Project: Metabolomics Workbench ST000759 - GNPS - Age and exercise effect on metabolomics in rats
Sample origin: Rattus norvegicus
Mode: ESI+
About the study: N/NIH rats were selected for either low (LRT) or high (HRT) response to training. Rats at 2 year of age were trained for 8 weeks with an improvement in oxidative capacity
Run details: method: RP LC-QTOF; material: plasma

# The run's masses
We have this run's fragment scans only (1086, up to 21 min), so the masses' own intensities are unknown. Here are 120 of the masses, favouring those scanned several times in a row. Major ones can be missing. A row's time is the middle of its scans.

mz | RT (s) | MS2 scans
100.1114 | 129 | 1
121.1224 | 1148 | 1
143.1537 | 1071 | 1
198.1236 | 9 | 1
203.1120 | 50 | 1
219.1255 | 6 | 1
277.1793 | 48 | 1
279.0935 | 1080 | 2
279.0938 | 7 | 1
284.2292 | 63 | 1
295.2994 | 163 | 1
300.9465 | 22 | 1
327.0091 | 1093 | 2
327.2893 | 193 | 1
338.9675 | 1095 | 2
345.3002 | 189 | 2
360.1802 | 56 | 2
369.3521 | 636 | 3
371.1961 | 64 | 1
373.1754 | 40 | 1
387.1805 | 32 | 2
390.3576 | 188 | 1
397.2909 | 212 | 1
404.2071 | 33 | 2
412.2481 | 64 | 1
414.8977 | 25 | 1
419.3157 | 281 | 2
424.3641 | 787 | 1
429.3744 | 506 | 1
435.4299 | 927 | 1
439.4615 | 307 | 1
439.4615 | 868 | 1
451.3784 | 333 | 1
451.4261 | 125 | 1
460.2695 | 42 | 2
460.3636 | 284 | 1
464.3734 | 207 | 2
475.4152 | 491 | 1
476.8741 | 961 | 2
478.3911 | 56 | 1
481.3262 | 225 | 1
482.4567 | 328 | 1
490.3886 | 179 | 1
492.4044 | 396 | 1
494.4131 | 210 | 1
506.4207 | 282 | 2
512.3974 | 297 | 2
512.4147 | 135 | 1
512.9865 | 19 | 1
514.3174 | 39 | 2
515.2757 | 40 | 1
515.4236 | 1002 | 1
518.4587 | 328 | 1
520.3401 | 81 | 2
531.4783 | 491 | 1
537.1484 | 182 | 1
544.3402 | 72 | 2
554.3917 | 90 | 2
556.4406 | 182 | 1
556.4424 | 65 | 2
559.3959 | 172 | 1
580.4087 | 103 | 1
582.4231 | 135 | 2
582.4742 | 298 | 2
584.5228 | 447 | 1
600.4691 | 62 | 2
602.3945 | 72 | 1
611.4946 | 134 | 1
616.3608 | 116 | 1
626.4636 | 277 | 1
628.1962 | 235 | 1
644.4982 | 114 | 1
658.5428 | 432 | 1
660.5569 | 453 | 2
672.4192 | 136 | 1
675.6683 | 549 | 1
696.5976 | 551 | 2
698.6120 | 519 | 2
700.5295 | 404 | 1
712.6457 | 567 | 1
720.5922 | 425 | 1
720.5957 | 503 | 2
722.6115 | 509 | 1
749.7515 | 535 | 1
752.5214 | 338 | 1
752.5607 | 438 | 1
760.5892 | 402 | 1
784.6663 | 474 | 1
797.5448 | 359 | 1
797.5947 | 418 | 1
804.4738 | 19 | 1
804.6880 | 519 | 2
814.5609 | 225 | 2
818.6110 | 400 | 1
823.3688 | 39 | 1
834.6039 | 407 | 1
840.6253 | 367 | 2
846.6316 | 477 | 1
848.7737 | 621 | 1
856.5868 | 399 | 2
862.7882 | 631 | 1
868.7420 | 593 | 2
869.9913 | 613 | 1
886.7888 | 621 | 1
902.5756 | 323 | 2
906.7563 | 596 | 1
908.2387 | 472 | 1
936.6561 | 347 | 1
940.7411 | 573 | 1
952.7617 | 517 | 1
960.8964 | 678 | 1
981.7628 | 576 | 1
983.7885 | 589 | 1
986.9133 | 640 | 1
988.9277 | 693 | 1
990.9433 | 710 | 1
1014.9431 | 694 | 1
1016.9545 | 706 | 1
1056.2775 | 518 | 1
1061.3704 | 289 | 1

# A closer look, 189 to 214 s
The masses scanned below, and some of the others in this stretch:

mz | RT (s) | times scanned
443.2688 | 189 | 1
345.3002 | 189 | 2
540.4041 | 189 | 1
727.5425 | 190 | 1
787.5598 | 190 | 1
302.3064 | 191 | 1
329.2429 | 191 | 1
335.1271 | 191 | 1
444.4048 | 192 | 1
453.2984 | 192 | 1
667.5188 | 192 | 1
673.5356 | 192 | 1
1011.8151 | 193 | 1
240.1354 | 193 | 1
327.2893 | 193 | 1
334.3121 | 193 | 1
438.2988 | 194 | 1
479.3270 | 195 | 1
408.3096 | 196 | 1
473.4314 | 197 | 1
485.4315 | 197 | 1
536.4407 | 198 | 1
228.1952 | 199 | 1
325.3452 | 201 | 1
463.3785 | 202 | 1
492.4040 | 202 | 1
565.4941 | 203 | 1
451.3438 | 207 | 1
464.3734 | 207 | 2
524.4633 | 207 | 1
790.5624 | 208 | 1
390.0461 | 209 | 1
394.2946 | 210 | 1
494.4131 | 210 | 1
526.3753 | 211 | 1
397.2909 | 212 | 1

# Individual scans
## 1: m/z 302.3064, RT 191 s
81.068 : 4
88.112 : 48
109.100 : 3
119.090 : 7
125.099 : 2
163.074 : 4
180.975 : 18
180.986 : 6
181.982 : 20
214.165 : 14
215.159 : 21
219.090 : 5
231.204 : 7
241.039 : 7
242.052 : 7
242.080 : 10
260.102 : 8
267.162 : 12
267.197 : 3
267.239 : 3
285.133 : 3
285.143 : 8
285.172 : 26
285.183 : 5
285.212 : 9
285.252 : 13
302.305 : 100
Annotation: Composition C18H40NO2+; not identified further.

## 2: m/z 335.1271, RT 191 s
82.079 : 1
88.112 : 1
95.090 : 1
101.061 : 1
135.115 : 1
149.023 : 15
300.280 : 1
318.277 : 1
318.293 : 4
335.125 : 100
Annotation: Tentative composition C19H20NaO4+. This scan alone may not settle the call.
Peak formulas, by exact mass: 335.125 precursor; 149.023 C8H5O3+ loss of C11H15NaO

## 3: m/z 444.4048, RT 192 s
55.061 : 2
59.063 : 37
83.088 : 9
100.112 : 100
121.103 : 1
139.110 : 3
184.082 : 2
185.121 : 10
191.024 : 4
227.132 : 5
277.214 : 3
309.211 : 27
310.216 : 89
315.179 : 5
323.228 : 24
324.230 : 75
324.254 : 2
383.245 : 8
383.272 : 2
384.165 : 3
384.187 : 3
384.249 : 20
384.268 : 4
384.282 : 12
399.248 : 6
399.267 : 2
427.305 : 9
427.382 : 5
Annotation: Tentative composition C26H54NO4+. The call may need more than this one scan.

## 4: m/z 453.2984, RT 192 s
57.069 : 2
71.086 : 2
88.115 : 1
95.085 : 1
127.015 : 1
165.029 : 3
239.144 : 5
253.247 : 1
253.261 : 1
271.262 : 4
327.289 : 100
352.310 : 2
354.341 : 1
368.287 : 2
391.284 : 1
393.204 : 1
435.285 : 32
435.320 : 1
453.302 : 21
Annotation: Ion C22H46O7P+, likely [M+H]+ of C22H45O7P; structure open.
Structure candidates for C22H45O7P [M+H]+, most likely first: 15% CCCCCCCCCCCCCCCCC(=O)OCC(O)COP(=O)(OC)OC (in silico); 85% not listed
Peak formulas, by exact mass: 453.302 precursor; 435.285 C22H44O6P+ loss of H2O; 327.289 C20H39O3+ loss of C2H7O4P; 271.262 C17H35O2+ loss of C5H11O5P; 239.144 C17H19O+

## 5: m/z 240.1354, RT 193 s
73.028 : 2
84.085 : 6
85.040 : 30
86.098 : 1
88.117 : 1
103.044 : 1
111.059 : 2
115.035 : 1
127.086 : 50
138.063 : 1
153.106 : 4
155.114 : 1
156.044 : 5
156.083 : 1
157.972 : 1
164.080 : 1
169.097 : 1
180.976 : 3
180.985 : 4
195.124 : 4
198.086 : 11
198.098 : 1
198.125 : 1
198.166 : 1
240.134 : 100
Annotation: Tentative composition C11H18N3O3+.
Peak formulas, by exact mass: 240.134 precursor; 198.086 C8H12N3O3+ loss of C3H6; 127.086 C6H11N2O+ loss of C5H7NO2; 85.040 C3H5N2O+ loss of C8H13NO2

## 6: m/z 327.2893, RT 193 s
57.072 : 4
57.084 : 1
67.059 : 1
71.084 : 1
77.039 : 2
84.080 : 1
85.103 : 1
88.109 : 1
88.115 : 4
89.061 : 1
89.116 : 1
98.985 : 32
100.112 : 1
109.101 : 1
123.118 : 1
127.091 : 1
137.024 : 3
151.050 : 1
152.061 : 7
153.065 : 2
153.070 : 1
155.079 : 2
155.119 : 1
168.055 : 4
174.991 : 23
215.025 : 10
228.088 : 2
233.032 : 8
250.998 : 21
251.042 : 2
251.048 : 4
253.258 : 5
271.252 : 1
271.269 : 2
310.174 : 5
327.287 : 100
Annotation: Tentative composition C20H39O3+. This ion alone may not settle the call.

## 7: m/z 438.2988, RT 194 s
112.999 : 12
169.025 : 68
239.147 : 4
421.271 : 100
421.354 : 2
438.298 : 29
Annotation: Losses from the precursor: NH3 to 421.271. Formula candidates: C21H45NO6P+, score 0.52. If C21H45NO6P+: fragment formulas: 421.271 C21H42O6P+, 169.025 C4H10O5P+, 112.999 CH6O4P+.

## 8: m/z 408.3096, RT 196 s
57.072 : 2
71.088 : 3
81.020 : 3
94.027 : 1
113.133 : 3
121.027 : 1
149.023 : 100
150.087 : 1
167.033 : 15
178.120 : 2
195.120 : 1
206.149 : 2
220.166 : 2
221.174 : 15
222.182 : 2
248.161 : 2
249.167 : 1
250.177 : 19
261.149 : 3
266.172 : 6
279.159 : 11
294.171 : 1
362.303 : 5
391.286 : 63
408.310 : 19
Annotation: Ion C24H42NO4+, likely [M+NH4]+ of C24H38O4; structure open.
Peak formulas, by exact mass: 408.310 precursor; 391.286 C24H39O4+ loss of NH3; 362.303 C23H40NO2+ loss of CH2O2; 279.159 C16H23O4+ loss of C8H19N; 221.174 C11H25O4+ loss of C13H17N; 167.033 C8H7O4+; 149.023 C8H5O3+

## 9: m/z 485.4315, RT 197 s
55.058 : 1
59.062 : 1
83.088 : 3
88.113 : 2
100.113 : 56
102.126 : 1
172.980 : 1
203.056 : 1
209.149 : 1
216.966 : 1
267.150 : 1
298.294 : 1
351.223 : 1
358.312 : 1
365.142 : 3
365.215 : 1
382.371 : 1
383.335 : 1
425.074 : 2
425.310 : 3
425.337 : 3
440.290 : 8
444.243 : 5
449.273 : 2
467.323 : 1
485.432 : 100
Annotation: Small ions: 100.113 C6H14N+. Formula candidates: C28H57N2O4+, score 0.08.

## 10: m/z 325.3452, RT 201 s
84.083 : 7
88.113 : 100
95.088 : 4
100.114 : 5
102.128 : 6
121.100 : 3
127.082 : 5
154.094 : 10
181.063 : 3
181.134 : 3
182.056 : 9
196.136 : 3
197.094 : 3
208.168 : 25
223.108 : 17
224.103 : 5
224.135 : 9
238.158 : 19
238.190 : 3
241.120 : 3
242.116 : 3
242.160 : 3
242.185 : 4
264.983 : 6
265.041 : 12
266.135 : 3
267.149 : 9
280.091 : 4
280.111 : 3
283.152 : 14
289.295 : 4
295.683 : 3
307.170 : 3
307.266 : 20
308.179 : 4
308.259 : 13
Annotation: Small ions: 102.128 C6H16N+, 88.113 C5H14N+.

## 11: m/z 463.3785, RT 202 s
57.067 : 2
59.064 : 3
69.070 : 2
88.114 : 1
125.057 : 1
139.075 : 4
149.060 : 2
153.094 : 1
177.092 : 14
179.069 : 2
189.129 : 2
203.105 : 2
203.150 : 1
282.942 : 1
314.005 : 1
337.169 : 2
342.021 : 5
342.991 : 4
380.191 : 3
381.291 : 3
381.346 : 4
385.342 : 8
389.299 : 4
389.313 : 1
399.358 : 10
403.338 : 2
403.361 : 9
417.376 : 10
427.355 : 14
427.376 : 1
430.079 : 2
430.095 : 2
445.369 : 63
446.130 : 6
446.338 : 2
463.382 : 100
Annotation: Losses from the precursor: H2O to 445.369, 2 H2O to 427.355. Formula candidates: C29H51O4+, score 0.92. The first would be C29H50O4 as [M+H]+. If C29H51O4+: assigned product ions: 445.369 C29H49O3+, 427.355 C29H47O2+, 417.376 C28H49O2+, 177.092 C11H13O2+, 139.075 C8H11O2+.

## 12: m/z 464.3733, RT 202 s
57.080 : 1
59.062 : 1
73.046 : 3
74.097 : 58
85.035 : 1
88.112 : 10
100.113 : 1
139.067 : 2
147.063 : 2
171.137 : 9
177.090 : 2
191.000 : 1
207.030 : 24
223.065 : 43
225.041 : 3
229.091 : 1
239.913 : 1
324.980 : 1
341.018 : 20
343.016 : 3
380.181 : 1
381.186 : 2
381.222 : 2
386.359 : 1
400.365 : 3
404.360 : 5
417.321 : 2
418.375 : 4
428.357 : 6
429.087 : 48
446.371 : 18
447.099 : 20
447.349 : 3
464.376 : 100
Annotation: Likely siloxane background ion.

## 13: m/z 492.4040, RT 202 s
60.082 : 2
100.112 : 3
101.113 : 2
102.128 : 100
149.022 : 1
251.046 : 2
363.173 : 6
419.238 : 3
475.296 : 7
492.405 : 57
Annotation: Small ions: 102.128 C6H16N+. Formula candidates: C30H54NO4+, score 0.46.

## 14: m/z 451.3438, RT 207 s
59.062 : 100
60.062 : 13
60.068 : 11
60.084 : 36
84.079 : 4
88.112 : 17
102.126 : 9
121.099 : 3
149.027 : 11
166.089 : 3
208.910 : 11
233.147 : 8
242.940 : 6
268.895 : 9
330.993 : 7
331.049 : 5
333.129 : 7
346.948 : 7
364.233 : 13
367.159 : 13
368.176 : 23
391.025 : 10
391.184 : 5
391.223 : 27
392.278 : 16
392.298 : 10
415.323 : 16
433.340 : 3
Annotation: Losses from the precursor: 2 H2O to 415.323. Small ions: 88.112 C5H14N+.

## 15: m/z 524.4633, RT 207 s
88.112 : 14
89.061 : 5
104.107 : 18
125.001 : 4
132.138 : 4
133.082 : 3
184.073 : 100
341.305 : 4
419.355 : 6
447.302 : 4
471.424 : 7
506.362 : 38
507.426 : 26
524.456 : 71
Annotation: Small ions: 104.107 C5H14NO+, 89.061 C4H9O2+, 88.112 C5H14N+. Often a marker: 104.107 (choline); isomers are possible.

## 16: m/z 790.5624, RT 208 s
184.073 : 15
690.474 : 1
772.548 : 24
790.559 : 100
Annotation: Tentative composition C42H81NO10P+.
Peak formulas, by exact mass: 790.559 precursor; 772.548 C42H79NO9P+ loss of H2O; 184.073 C5H15NO4P+

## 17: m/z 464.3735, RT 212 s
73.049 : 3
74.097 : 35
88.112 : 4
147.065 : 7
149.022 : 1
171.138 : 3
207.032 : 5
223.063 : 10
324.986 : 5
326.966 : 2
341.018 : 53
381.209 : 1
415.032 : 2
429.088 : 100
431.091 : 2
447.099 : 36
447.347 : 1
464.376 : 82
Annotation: Likely siloxane background ion.

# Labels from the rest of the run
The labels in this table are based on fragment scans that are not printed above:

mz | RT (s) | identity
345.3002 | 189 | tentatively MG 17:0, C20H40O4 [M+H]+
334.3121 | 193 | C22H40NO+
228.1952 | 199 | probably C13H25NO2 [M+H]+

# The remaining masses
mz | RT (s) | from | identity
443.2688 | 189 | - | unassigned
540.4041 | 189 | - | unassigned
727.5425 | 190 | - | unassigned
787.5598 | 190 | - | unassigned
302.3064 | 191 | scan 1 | probably C18H40NO2+
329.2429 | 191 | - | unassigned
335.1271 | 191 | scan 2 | tentatively C19H20NaO4+
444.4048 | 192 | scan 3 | tentatively C26H54NO4+
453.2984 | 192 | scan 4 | probably C22H45O7P [M+H]+
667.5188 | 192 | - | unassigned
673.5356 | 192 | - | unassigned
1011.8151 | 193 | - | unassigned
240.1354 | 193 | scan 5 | tentatively C11H18N3O3+
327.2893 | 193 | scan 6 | tentatively C20H39O3+
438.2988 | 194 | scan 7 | unassigned
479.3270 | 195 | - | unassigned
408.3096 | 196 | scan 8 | probably C24H38O4 [M+NH4]+
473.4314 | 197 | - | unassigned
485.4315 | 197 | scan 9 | unassigned
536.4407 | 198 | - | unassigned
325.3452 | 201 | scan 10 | unassigned
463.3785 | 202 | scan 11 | unassigned
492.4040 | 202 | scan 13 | unassigned
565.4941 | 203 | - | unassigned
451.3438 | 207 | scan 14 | unassigned
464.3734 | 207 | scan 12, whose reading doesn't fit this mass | unassigned
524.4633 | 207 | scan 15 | unassigned
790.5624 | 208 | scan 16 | tentatively C42H81NO10P+
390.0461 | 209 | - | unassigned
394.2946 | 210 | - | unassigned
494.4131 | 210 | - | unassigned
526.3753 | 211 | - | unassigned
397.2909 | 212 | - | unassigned